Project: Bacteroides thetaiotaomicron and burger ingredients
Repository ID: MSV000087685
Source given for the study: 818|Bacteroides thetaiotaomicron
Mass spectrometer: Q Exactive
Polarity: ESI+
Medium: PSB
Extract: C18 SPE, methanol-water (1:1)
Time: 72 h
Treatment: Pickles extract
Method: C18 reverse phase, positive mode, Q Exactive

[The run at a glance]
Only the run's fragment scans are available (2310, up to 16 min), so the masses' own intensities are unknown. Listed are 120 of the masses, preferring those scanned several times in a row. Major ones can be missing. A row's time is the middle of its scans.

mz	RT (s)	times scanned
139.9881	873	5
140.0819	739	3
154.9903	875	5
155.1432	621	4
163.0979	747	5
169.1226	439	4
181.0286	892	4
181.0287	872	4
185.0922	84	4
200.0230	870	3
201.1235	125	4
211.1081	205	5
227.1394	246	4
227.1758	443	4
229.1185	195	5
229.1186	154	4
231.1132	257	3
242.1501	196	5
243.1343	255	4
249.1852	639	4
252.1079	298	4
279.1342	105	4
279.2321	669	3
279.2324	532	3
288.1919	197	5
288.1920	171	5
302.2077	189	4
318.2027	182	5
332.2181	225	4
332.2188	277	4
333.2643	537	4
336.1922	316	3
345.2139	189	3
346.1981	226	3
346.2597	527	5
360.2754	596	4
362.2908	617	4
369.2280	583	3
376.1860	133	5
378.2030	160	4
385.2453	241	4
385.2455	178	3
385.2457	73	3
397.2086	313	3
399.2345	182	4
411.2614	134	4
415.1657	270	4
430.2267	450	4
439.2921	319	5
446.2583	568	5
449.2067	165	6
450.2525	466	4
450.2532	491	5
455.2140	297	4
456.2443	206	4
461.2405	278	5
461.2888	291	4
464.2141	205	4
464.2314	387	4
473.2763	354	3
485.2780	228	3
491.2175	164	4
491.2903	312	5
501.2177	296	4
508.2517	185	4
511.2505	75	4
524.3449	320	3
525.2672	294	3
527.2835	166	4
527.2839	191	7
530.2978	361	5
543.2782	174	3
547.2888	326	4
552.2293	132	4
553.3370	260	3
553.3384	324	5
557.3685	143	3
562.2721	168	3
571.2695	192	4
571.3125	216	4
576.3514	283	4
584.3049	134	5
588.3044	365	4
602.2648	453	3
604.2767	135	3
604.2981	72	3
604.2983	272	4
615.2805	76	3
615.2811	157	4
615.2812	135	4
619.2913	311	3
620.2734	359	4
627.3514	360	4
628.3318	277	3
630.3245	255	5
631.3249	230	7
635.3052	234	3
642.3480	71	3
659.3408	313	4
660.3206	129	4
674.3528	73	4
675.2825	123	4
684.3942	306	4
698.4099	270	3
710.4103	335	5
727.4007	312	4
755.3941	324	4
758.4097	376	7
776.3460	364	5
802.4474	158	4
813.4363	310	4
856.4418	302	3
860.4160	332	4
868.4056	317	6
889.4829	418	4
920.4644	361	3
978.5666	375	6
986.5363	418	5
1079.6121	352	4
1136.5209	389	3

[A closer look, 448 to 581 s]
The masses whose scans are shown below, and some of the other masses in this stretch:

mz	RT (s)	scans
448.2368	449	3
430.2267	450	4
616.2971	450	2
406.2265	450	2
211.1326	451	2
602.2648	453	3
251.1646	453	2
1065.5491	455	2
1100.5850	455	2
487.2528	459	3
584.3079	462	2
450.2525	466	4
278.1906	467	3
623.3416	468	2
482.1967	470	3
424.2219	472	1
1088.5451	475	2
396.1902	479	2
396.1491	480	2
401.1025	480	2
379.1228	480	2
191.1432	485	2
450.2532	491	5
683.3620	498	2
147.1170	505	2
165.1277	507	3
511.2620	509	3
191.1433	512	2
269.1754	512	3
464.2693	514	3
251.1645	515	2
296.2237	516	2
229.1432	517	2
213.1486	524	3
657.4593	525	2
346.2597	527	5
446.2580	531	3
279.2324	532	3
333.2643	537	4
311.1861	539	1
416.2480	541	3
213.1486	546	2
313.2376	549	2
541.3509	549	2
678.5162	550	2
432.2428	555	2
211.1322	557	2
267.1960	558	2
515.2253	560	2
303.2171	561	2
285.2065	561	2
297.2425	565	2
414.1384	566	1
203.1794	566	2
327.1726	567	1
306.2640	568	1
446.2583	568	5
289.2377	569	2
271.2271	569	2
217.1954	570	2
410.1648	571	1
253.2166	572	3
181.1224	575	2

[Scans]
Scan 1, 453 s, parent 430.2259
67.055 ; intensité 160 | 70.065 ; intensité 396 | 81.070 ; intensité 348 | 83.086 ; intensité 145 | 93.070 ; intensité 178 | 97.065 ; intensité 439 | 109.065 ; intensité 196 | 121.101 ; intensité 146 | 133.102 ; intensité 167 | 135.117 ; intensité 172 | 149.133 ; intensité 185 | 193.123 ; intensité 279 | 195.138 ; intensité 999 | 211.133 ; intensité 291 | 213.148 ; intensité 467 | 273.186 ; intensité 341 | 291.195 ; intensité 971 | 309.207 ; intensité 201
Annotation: Likely formula C21H35NO6S ([M+H]+, ion C21H36NO6S+). A better scan would help confirm this. (p = 0.80).
Peak assignments: 309.207: C18H29O4+; 291.195: C18H27O3+; 273.186: C18H25O2+; 213.148: C12H21O3+; 211.133: C12H19O3+; 195.138: C12H19O2+; 193.123: C12H17O2+; 149.133: C11H17+; 135.117: C10H15+; 133.102: C10H13+; 121.101: C9H13+; 109.065: C7H9O+; 97.065: C6H9O+; 93.070: C7H9+; 83.086: C6H11+; 81.070: C6H9+; 70.065: C4H8N+; 67.055: C5H7+

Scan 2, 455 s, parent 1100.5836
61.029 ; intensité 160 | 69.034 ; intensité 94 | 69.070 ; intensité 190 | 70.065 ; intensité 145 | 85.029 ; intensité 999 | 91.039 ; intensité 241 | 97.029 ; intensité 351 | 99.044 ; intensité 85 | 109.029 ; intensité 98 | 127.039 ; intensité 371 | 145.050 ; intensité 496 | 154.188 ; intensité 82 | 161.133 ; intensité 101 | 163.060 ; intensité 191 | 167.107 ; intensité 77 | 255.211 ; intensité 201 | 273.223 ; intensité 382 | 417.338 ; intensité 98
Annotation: Likely formula C51H86O24 ([M+NH4]+, ion C51H90NO24+). (p = 0.96).
Candidates for C51H86O24 [M+NH4]+, with the chance of each: CC(CCC1(O)OC2CC3C4CCC5CC(OC6OC(CO)C(OC7OC(CO)C(O)C(O)C7O)C(O)C6OC6OC(CO)C(O)C(O)C6O)CCC5(C)C4CCC3(C)C2C1C)COC1OC(CO)C(O)C(O)C1O: 0.11; CC(CCC1(O)OC2CC3C4CCC5CC(OC6OC(CO)C(O)C(O)C6OC6OC(CO)C(OC7OC(CO)C(O)C(O)C7O)C(O)C6O)CCC5(C)C4CCC3(C)C2C1C)COC1OC(CO)C(O)C(O)C1O: 0.08; Tomatoside A, CC(CCC1(O)OC2CC3C4CCC5CC(OC6OC(CO)C(OC7OC(CO)C(O)C(O)C7OC7OC(CO)C(O)C(O)C7O)C(O)C6O)CCC5(C)C4CCC3(C)C2C1C)COC1OC(CO)C(O)C(O)C1O: 0.05; CC(CCC1(O)OC2CC3C4CCC5CC(OC6OC(CO)C(OC7OC(CO)C(O)C(O)C7O)C(OC7OC(CO)C(O)C(O)C7O)C6O)CCC5(C)C4CCC3(C)C2C1C)COC1OC(CO)C(O)C(O)C1O: 0.04; CC(CCC1(O)OC2CC3C4CCC5CC(OC6OC(CO)C(OC7OC(CO)C(OC8OC(CO)C(O)C(O)C8O)C(O)C7O)C(O)C6O)CCC5(C)C4CCC3(C)C2C1C)COC1OC(CO)C(O)C(O)C1O: 0.04; other: 0.68
Peak assignments: 417.338: C27H45O3+; 273.223: C19H29O+; 255.211: C19H27+; 167.107: C10H15O2+; 163.060: C6H11O5+; 161.133: C12H17+; 145.050: C6H9O4+; 127.039: C6H7O3+; 109.029: C6H5O2+; 99.044: C5H7O2+; 97.029: C5H5O2+; 91.039: C3H7O3+; 85.029: C4H5O2+; 69.070: C5H9+; 69.034: C4H5O+; 61.029: C2H5O2+

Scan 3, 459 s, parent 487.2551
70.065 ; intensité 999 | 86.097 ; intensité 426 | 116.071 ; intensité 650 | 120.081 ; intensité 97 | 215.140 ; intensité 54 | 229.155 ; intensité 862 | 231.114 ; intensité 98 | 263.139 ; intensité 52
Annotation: Tentative composition C25H35N4O6+. (p = 0.66).
Candidates for C25H34N4O6 [M+H]+, with the chance of each: CC(C)CC(NC(=O)C(Cc1ccccc1)NC(=O)C1CCC(=O)N1)C(=O)N1CCCC1C(=O)O (in silico): 0.14; other: 0.86
Peak assignments: 263.139: C14H19N2O3+; 231.114: C13H15N2O2+; 229.155: C11H21N2O3+; 215.140: C10H19N2O3+; 120.081: C8H10N+; 116.071: C5H10NO2+; 86.097: C5H12N+; 70.065: C4H8N+

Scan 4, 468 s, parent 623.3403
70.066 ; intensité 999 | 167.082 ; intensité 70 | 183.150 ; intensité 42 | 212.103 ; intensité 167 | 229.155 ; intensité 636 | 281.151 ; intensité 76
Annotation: Tentative composition C29H47N6O9+. (p = 0.81).
Peak assignments: 229.155: C11H21N2O3+; 212.103: C9H14N3O3+; 183.150: C10H19N2O+; 167.082: C8H11N2O2+; 70.066: C4H8N+

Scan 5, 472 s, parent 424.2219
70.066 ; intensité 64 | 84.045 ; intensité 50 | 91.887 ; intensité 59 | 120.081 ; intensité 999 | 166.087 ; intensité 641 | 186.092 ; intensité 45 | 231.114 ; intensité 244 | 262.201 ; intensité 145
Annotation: Small ions: 120.081 C8H10N+, 84.045 C4H6NO+, 70.066 C4H8N+. No formula scored well. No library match.

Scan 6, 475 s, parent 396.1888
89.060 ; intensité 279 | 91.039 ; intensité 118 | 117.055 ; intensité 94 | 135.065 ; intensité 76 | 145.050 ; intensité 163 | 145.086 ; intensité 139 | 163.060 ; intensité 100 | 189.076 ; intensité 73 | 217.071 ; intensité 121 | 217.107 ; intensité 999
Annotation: Tentative composition C16H30NO10+. A better scan would help confirm this. (p = 0.73).
Candidates for C16H26O10 [M+NH4]+, with the chance of each: CC(O)C(=O)OC(C)C(=O)OC(C)C(=O)OC(C)C(=O)OC(C)C(C)O (in silico): 0.12; other: 0.88
Peak assignments: 217.107: C10H17O5+; 217.071: C9H13O6+; 189.076: C8H13O5+; 163.060: C6H11O5+; 145.086: C7H13O3+; 145.050: C6H9O4+; 135.065: C5H11O4+; 117.055: C5H9O3+; 91.039: C3H7O3+; 89.060: C4H9O2+

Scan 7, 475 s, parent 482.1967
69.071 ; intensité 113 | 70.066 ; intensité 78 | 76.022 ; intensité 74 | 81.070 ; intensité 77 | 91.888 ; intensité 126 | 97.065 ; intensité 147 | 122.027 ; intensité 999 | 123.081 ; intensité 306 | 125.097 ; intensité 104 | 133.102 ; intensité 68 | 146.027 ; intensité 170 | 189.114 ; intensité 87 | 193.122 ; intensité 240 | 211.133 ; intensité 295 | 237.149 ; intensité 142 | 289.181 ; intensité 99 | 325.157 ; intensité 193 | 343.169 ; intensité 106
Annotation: Small ions: 133.102 C10H13+, 123.081 C8H11O+, 97.065 C6H9O+, 81.070 C6H9+, 70.066 C4H8N+, 69.071 C5H9+. No formula scored well. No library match.

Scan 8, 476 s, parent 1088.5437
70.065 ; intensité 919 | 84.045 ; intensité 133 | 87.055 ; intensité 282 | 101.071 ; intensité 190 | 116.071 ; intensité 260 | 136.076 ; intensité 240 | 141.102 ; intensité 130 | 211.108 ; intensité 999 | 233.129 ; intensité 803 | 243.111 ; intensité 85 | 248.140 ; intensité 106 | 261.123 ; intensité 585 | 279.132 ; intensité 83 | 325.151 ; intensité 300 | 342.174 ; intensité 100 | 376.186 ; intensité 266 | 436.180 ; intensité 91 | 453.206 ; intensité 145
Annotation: Tentative composition C53H74N11O14+. (p = 0.58).
Peak assignments: 342.174: C9H24N7O7+; 279.132: C10H15N8O2+; 261.123: C14H17N2O3+; 248.140: C13H18N3O2+; 243.111: C10H11N8+; 233.129: C13H17N2O2+; 211.108: C10H15N2O3+; 141.102: C7H13N2O+; 136.076: C8H10NO+; 116.071: C5H10NO2+; 101.071: C4H9N2O+; 87.055: C3H7N2O+; 84.045: C4H6NO+; 70.065: C4H8N+

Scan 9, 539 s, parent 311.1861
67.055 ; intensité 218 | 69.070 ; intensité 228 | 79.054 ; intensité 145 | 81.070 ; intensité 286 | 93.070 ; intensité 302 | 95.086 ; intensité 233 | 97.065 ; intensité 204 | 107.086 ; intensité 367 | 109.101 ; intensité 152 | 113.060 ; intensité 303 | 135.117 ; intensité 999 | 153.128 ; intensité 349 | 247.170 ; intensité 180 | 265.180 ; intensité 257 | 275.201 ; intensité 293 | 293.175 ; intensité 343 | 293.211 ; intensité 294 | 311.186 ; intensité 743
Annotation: Composition C17H27O5+; not identified further. A better scan would help confirm this. (p = 0.93).
Peak assignments: 311.186: precursor; 293.175: C17H25O4+; 265.180: C16H25O3+; 247.170: C16H23O2+; 153.128: C10H17O+; 135.117: C10H15+; 113.060: C6H9O2+; 109.101: C8H13+; 107.086: C8H11+; 97.065: C6H9O+; 95.086: C7H11+; 93.070: C7H9+; 81.070: C6H9+; 79.054: C6H7+; 69.070: C5H9+; 67.055: C5H7+

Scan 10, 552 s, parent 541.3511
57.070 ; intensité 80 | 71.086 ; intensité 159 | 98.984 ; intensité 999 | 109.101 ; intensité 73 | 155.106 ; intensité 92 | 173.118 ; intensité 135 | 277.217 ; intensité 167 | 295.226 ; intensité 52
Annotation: Ranked ion formulas (unconfirmed): C26H54O9P+ 0.52; C31H50NaO6+ 0.11. The first would be C26H53O9P as [M+H]+. Under C26H54O9P+: fragments: 277.217 C18H29O2+, 173.118 C9H17O3+, 155.106 C9H15O2+, 109.101 C8H13+, 98.984 H4O4P+, 71.086 C5H11+, 57.070 C4H9+. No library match.

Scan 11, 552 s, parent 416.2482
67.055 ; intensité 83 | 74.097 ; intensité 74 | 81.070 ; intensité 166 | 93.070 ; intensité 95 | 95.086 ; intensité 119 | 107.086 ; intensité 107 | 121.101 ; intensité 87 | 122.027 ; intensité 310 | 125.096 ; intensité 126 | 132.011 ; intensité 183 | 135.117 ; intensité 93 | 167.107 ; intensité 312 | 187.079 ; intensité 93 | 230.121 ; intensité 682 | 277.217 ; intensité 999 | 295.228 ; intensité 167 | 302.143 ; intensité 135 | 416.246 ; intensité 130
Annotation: Likely formula C21H37NO5S ([M+H]+, ion C21H38NO5S+). (p = 0.78).
Candidates for C21H37NO5S [M+H]+, with the chance of each: CCCCCC=CC(CC(=O)CCCCCCCC(=O)O)SCC(N)C(=O)O (in silico): 0.07; CCCCCC=CCC(O)C(CC=CCCCCC(=O)O)SCC(N)C(=O)O (in silico): 0.03; other: 0.90
Peak assignments: 416.246: precursor; 302.143: C14H24NO4S+; 295.228: C18H31O3+; 277.217: C18H29O2+; 230.121: C11H20NO2S+; 187.079: C9H15O2S+; 167.107: C10H15O2+; 135.117: C10H15+; 132.011: C4H6NO2S+; 125.096: C8H13O+; 122.027: C3H8NO2S+; 121.101: C9H13+; 107.086: C8H11+; 95.086: C7H11+; 93.070: C7H9+; 81.070: C6H9+; 74.097: C4H12N+; 67.055: C5H7+

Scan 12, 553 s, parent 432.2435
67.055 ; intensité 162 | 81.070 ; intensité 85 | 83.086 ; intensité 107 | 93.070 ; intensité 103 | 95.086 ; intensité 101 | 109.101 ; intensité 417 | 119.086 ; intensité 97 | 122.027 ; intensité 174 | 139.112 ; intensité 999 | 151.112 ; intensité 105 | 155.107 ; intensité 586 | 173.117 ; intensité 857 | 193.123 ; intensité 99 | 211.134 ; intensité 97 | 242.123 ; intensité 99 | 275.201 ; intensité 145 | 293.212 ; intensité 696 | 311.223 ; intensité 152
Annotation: Small ions: 173.117 C9H17O3+, 155.107 C9H15O2+, 151.112 C10H15O+, 139.112 C9H15O+, 119.086 C9H11+, 109.101 C8H13+, 95.086 C7H11+, 93.070 C7H9+, 83.086 C6H11+, 81.070 C6H9+, 67.055 C5H7+. No formula scored well. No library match.

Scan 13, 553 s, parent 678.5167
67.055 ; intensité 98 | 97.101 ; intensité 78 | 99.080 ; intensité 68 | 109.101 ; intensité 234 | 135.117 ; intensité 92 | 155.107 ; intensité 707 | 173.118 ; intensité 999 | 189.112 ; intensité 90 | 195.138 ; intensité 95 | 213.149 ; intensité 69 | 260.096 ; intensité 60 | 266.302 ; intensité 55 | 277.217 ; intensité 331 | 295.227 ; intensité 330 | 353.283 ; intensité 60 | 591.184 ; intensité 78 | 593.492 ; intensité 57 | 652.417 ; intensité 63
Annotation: Tentative composition C36H72NO10+. (p = 0.66).
Peak assignments: 353.283: C25H37O+; 295.227: C18H31O3+; 277.217: C18H29O2+; 213.149: C12H21O3+; 195.138: C12H19O2+; 189.112: C9H17O4+; 173.118: C9H17O3+; 155.107: C9H15O2+; 135.117: C10H15+; 109.101: C8H13+; 99.080: C6H11O+; 97.101: C7H13+; 67.055: C5H7+

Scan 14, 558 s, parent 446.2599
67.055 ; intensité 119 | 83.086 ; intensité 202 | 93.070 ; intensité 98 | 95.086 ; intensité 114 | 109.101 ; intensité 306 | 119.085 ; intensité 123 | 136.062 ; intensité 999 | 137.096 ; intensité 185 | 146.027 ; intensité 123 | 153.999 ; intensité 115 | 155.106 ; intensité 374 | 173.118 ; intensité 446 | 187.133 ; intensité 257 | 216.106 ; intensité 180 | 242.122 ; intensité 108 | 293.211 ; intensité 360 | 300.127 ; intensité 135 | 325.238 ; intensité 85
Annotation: Small ions: 173.118 C9H17O3+, 137.096 C9H13O+, 136.062 C5H6N5+, 119.085 C9H11+, 109.101 C8H13+, 95.086 C7H11+, 93.070 C7H9+, 83.086 C6H11+, 67.055 C5H7+. No formula scored well. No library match.

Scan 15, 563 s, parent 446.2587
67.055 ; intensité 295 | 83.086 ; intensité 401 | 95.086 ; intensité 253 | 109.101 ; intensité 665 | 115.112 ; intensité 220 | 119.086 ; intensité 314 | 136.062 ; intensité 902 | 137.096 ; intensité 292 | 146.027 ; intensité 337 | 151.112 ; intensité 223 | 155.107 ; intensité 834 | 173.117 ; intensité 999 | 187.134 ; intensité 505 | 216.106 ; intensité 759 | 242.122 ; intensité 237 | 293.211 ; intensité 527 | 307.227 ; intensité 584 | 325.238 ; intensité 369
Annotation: Tentative composition C22H40NO6S+. A better scan would help confirm this. (p = 0.80).
Peak assignments: 325.238: C19H33O4+; 307.227: C19H31O3+; 293.211: C18H29O3+; 242.122: C12H20NO2S+; 216.106: C10H18NO2S+; 187.134: C10H19O3+; 173.117: C9H17O3+; 155.107: C9H15O2+; 151.112: C10H15O+; 146.027: C5H8NO2S+; 137.096: C9H13O+; 119.086: C9H11+; 115.112: C7H15O+; 109.101: C8H13+; 95.086: C7H11+; 83.086: C6H11+; 67.055: C5H7+

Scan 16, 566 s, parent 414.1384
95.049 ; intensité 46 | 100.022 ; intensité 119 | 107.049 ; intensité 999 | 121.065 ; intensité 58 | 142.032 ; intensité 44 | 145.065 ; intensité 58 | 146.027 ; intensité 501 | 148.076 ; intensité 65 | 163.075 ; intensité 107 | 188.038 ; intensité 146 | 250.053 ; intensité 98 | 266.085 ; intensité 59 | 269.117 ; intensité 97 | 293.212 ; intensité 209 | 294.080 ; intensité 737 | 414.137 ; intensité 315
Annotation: Small ions: 121.065 C8H9O+, 107.049 C7H7O+. Ranked ion formulas (unconfirmed): C22H24NO5S+ 0.20. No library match.

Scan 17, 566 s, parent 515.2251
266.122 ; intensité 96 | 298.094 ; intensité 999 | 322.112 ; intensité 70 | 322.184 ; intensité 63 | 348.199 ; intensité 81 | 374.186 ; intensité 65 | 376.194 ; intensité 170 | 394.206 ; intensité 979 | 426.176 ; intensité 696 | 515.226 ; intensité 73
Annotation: Ranked ion formulas (unconfirmed): C24H39N2O6S2+ 0.12. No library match.

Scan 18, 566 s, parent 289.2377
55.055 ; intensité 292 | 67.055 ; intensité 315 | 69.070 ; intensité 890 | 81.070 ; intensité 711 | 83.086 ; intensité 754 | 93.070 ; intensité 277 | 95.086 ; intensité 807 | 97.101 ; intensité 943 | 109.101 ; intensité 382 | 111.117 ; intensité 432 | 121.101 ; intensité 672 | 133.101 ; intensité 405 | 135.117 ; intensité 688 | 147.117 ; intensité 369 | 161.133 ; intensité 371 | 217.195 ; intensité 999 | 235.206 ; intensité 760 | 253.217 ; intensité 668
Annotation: Likely formula C16H32O4 ([M+H]+, ion C16H33O4+). (p = 1.00).
Candidates for C16H32O4 [M+H]+, with the chance of each: 10,16-dihydroxyhexadecanoic acid, O=C(O)CCCCCCCCC(O)CCCCCCO: 0.13; 9,16-dihydroxy-palmitic acid, O=C(O)CCCCCCCC(O)CCCCCCCO: 0.05; 11,16-dihydroxyhexadecanoic acid, O=C(O)CCCCCCCCCC(O)CCCCCO: 0.03; other: 0.79
Peak assignments: 253.217: C16H29O2+; 235.206: C16H27O+; 217.195: C16H25+; 147.117: C11H15+; 135.117: C10H15+; 133.101: C10H13+; 121.101: C9H13+; 111.117: C8H15+; 109.101: C8H13+; 97.101: C7H13+; 95.086: C7H11+; 93.070: C7H9+; 83.086: C6H11+; 81.070: C6H9+; 69.070: C5H9+; 67.055: C5H7+; 55.055: C4H7+

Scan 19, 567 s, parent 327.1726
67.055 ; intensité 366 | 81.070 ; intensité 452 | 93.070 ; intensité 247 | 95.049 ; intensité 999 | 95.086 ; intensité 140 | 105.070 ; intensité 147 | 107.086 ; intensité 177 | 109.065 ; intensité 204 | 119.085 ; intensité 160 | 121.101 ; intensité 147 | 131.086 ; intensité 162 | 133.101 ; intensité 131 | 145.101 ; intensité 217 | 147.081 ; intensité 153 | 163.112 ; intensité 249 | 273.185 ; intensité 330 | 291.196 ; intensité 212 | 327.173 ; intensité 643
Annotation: Ranked ion formulas (unconfirmed): C17H28O4P+ 0.55; C18H28ClO3+ 0.09. The first would be C17H27O4P as [M+H]+. Under C17H28O4P+: assigned product ions: 163.112 C11H15O+, 147.081 C10H11O+, 145.101 C11H13+, 133.101 C10H13+, 131.086 C10H11+, 121.101 C9H13+, 119.085 C9H11+, 109.065 C7H9O+, 107.086 C8H11+, 105.070 C8H9+, 95.086 C7H11+, 95.049 C6H7O+, 93.070 C7H9+, 81.070 C6H9+, 67.055 C5H7+. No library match.

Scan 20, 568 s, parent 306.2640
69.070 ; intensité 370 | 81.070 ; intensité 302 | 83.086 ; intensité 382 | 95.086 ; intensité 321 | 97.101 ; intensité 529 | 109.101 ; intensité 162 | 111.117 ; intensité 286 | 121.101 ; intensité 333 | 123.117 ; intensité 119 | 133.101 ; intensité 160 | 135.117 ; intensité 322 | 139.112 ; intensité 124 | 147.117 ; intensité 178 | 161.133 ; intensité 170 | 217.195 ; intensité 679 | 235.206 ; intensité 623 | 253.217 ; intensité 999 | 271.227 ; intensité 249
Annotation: Appears at about the same time as scan 18, and together they fit one molecule, C16H32O4, as [M+H]+ there and [M+NH4]+ here. [M+NH4]+ of C16H32O4; a weak lead is 8,16-dihydroxyhexadecanoic acid, O=C(O)CCCCCCC(O)CCCCCCCCO or something close to it. (p = 0.51).
Peak assignments: 271.227: C16H31O3+; 253.217: C16H29O2+; 235.206: C16H27O+; 217.195: C16H25+; 161.133: C12H17+; 147.117: C11H15+; 139.112: C9H15O+; 135.117: C10H15+; 133.101: C10H13+; 123.117: C9H15+; 121.101: C9H13+; 111.117: C8H15+; 109.101: C8H13+; 97.101: C7H13+; 95.086: C7H11+; 83.086: C6H11+; 81.070: C6H9+; 69.070: C5H9+

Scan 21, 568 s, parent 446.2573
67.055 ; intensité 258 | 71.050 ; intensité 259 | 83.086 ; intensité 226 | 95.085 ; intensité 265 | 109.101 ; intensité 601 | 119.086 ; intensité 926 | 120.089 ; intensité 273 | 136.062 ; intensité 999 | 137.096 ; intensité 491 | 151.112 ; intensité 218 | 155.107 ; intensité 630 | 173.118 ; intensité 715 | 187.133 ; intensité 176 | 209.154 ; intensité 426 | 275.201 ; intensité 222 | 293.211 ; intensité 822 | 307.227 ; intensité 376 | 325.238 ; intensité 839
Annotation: Tentative composition C22H40NO6S+. A better scan would help confirm this. (p = 0.81).
Peak assignments: 325.238: C19H33O4+; 307.227: C19H31O3+; 293.211: C18H29O3+; 275.201: C18H27O2+; 209.154: C13H21O2+; 187.133: C10H19O3+; 173.118: C9H17O3+; 155.107: C9H15O2+; 151.112: C10H15O+; 137.096: C9H13O+; 119.086: C9H11+; 109.101: C8H13+; 95.085: C7H11+; 83.086: C6H11+; 71.050: C4H7O+; 67.055: C5H7+

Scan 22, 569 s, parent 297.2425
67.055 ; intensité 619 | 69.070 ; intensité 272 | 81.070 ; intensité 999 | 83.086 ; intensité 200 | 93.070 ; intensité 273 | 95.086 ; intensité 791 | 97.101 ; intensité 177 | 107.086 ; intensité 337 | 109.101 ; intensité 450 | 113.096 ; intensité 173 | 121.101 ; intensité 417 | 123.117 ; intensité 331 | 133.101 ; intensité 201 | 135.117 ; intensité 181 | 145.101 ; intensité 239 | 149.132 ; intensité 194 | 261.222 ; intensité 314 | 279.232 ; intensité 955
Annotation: A weak lead: FA 18:1;O2, C18H34O4, [M+H-H2O]+. (p = 0.54).
Peak assignments: 279.232: C18H31O2+; 261.222: C18H29O+; 149.132: C11H17+; 145.101: C11H13+; 135.117: C10H15+; 133.101: C10H13+; 123.117: C9H15+; 121.101: C9H13+; 113.096: C7H13O+; 109.101: C8H13+; 107.086: C8H11+; 97.101: C7H13+; 95.086: C7H11+; 93.070: C7H9+; 83.086: C6H11+; 81.070: C6H9+; 69.070: C5H9+; 67.055: C5H7+

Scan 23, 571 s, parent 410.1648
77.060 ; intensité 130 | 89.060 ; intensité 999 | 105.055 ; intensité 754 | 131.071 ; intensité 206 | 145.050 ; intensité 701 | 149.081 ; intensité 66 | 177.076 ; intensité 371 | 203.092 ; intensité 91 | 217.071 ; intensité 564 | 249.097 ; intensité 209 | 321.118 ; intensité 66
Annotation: Likely formula C16H24O11 ([M+NH4]+, ion C16H28NO11+). (p = 0.82).
Candidates for C16H24O11 [M+NH4]+, with the chance of each: COC(=O)C(C)OC(=O)C(C)OC(=O)C(C)OC(=O)C(C)OC(=O)C(C)O (in silico): 0.10; CC(C=O)OC(=O)C(C)OC(=O)OCCCOC(=O)C(C)OC(=O)C(C)O: 0.03; other: 0.87
Peak assignments: 321.118: C13H21O9+; 249.097: C10H17O7+; 217.071: C9H13O6+; 203.092: C9H15O5+; 177.076: C7H13O5+; 149.081: C6H13O4+; 145.050: C6H9O4+; 131.071: C6H11O3+; 105.055: C4H9O3+; 89.060: C4H9O2+; 77.060: C3H9O2+

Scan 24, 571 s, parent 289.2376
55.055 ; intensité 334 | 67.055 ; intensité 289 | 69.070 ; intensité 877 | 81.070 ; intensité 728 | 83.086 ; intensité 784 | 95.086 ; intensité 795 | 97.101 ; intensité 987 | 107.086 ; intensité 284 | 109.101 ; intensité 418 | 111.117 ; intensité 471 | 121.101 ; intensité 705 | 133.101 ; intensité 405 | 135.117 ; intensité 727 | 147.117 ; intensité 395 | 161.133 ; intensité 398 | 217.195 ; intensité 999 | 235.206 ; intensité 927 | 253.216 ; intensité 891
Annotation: Comes out with scan 20, and the two masses fit one molecule, C16H32O4, as [M+NH4]+ there and [M+H]+ here. That would make the ion C16H33O4+.
Candidates for C16H32O4 [M+H]+, with the chance of each: 10,16-dihydroxyhexadecanoic acid, O=C(O)CCCCCCCCC(O)CCCCCCO: 0.13; 9,16-dihydroxy-palmitic acid, O=C(O)CCCCCCCC(O)CCCCCCCO: 0.05; 11,16-dihydroxyhexadecanoic acid, O=C(O)CCCCCCCCCC(O)CCCCCO: 0.03; other: 0.79
Peak assignments: 253.216: C16H29O2+; 235.206: C16H27O+; 217.195: C16H25+; 147.117: C11H15+; 135.117: C10H15+; 133.101: C10H13+; 121.101: C9H13+; 111.117: C8H15+; 109.101: C8H13+; 107.086: C8H11+; 97.101: C7H13+; 95.086: C7H11+; 83.086: C6H11+; 81.070: C6H9+; 69.070: C5H9+; 67.055: C5H7+; 55.055: C4H7+

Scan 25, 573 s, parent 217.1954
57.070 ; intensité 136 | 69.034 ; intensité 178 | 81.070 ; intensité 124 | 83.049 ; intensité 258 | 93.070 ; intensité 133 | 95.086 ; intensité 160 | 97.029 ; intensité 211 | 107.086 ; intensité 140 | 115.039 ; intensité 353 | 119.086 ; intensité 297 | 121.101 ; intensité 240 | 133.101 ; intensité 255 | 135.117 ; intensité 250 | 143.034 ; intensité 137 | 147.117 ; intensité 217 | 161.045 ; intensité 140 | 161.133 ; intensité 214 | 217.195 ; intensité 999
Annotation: Tentative composition C16H25+. A better scan would help confirm this. (p = 0.89).
Peak assignments: 217.195: precursor; 161.133: C12H17+; 147.117: C11H15+; 135.117: C10H15+; 133.101: C10H13+; 121.101: C9H13+; 119.086: C9H11+; 107.086: C8H11+; 95.086: C7H11+; 93.070: C7H9+; 81.070: C6H9+; 57.070: C4H9+

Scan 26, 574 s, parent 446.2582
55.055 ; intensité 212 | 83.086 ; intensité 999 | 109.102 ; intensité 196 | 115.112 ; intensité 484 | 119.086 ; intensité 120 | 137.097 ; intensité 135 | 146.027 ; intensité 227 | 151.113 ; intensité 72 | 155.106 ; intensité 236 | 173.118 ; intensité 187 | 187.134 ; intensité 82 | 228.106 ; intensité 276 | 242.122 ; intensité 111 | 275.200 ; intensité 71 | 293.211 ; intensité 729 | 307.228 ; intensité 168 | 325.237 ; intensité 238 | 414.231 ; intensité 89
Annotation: Tentative composition C22H40NO6S+. A better scan would help confirm this. (p = 0.73).
Peak assignments: 414.231: C21H36NO5S+; 325.237: C19H33O4+; 293.211: C18H29O3+; 275.200: C18H27O2+; 242.122: C12H20NO2S+; 228.106: C11H18NO2S+; 187.134: C10H19O3+; 173.118: C9H17O3+; 155.106: C9H15O2+; 146.027: C5H8NO2S+; 137.097: C9H13O+; 119.086: C9H11+; 115.112: C7H15O+; 109.102: C8H13+; 83.086: C6H11+; 55.055: C4H7+

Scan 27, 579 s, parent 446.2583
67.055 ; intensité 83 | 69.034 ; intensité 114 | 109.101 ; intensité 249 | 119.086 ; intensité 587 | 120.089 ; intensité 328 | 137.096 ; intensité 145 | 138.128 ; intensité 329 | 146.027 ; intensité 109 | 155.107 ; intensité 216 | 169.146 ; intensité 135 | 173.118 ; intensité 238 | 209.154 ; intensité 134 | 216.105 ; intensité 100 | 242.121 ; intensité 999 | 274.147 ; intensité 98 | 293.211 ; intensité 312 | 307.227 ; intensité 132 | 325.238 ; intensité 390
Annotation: Small ions: 173.118 C9H17O3+, 155.107 C9H15O2+, 138.128 C9H16N+, 137.096 C9H13O+, 119.086 C9H11+, 109.101 C8H13+, 69.034 C4H5O+, 67.055 C5H7+. Ranked ion formulas (unconfirmed): C22H40NO6S+ 0.29. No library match.

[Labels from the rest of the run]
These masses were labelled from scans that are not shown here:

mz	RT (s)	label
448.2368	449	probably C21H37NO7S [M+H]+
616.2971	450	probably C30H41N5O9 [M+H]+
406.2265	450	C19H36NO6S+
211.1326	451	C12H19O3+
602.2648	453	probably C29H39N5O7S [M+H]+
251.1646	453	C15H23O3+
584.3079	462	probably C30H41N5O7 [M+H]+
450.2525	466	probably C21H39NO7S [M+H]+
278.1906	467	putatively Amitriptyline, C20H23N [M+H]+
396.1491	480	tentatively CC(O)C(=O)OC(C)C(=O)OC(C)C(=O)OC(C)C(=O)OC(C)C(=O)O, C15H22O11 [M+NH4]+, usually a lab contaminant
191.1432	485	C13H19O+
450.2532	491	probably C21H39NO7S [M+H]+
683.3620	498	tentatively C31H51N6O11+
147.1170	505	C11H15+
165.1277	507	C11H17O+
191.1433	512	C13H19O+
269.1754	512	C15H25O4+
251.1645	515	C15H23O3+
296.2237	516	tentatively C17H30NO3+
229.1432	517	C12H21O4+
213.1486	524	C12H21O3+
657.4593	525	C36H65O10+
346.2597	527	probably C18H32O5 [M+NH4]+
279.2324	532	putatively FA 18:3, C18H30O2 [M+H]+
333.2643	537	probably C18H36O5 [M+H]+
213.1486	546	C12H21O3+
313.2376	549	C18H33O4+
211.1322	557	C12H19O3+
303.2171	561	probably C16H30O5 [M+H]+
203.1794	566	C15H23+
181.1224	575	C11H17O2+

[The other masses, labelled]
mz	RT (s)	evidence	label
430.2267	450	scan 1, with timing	probably [M+H-H2O]+ of the molecule that gives 448.2368 (C21H37NO7S)
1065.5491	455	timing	probably [M+H-H2O]+ of the molecule that gives 1100.5850 (C51H86O24)
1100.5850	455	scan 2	probably C51H86O24 [M+NH4]+
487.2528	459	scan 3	tentatively C25H35N4O6+
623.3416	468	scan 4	tentatively C29H47N6O9+
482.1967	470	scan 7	not assigned
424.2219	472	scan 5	not assigned
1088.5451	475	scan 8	tentatively C53H74N11O14+
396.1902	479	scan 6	tentatively C16H30NO10+
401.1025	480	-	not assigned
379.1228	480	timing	probably [M+H]+ of the molecule that gives 396.1491 (C15H22O11), usually a lab contaminant
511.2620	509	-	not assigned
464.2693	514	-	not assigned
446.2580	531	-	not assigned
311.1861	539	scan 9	probably C17H27O5+, in a PEG-type series, so probably a contaminant
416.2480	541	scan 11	probably C21H37NO5S [M+H]+
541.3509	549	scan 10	not assigned
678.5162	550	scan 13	tentatively C36H72NO10+
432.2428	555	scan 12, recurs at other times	not assigned (perhaps background, or a peak's tail)
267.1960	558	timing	probably [M+H-2H2O]+ of the molecule that gives 303.2171 (C16H30O5)
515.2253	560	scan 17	not assigned
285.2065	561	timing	probably [M+H-H2O]+ of the molecule that gives 303.2171 (C16H30O5)
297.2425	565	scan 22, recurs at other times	tentatively FA 18:1;O2, C18H34O4 [M+H-H2O]+ (perhaps background, or a peak's tail)
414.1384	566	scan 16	not assigned
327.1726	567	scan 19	not assigned
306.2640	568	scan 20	tentatively 8,16-dihydroxyhexadecanoic acid or an isomer, C16H32O4 [M+NH4]+
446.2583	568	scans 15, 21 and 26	tentatively C22H40NO6S+
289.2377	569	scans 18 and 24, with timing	probably [M+H]+ of the molecule that gives 306.2640 (tentatively 8,16-dihydroxyhexadecanoic acid or an isomer)
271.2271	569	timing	probably [M+H-H2O]+ of the molecule that gives 306.2640 (tentatively 8,16-dihydroxyhexadecanoic acid or an isomer)
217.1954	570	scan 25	tentatively C16H25+
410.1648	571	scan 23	probably C16H24O11 [M+NH4]+
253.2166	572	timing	probably [M+H-2H2O]+ of the molecule that gives 306.2640 (tentatively 8,16-dihydroxyhexadecanoic acid or an isomer)

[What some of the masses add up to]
- At 449 s, 2 masses probably come from one molecule, C21H37NO7S: 448.2368 [M+H]+ and 430.2267 [M+H-H2O]+.
- At 455 s, 2 masses probably come from one molecule, C51H86O24: 1100.5850 [M+NH4]+ and 1065.5491 [M+H-H2O]+.
- At 480 s, 2 masses probably come from one molecule, tentatively CC(O)C(=O)OC(C)C(=O)OC(C)C(=O)OC(C)C(=O)OC(C)C(=O)O (C15H22O11), usually a lab contaminant: 396.1491 [M+NH4]+ and 379.1228 [M+H]+.
- At 561 s, 3 masses probably come from one molecule, C16H30O5: 303.2171 [M+H]+, 285.2065 [M+H-H2O]+ and 267.1960 [M+H-2H2O]+.
- At 568 s, 4 masses probably come from one molecule, tentatively 8,16-dihydroxyhexadecanoic acid or an isomer (C16H32O4): 306.2640 [M+NH4]+, 289.2377 [M+H]+, 271.2271 [M+H-H2O]+ and 253.2166 [M+H-2H2O]+.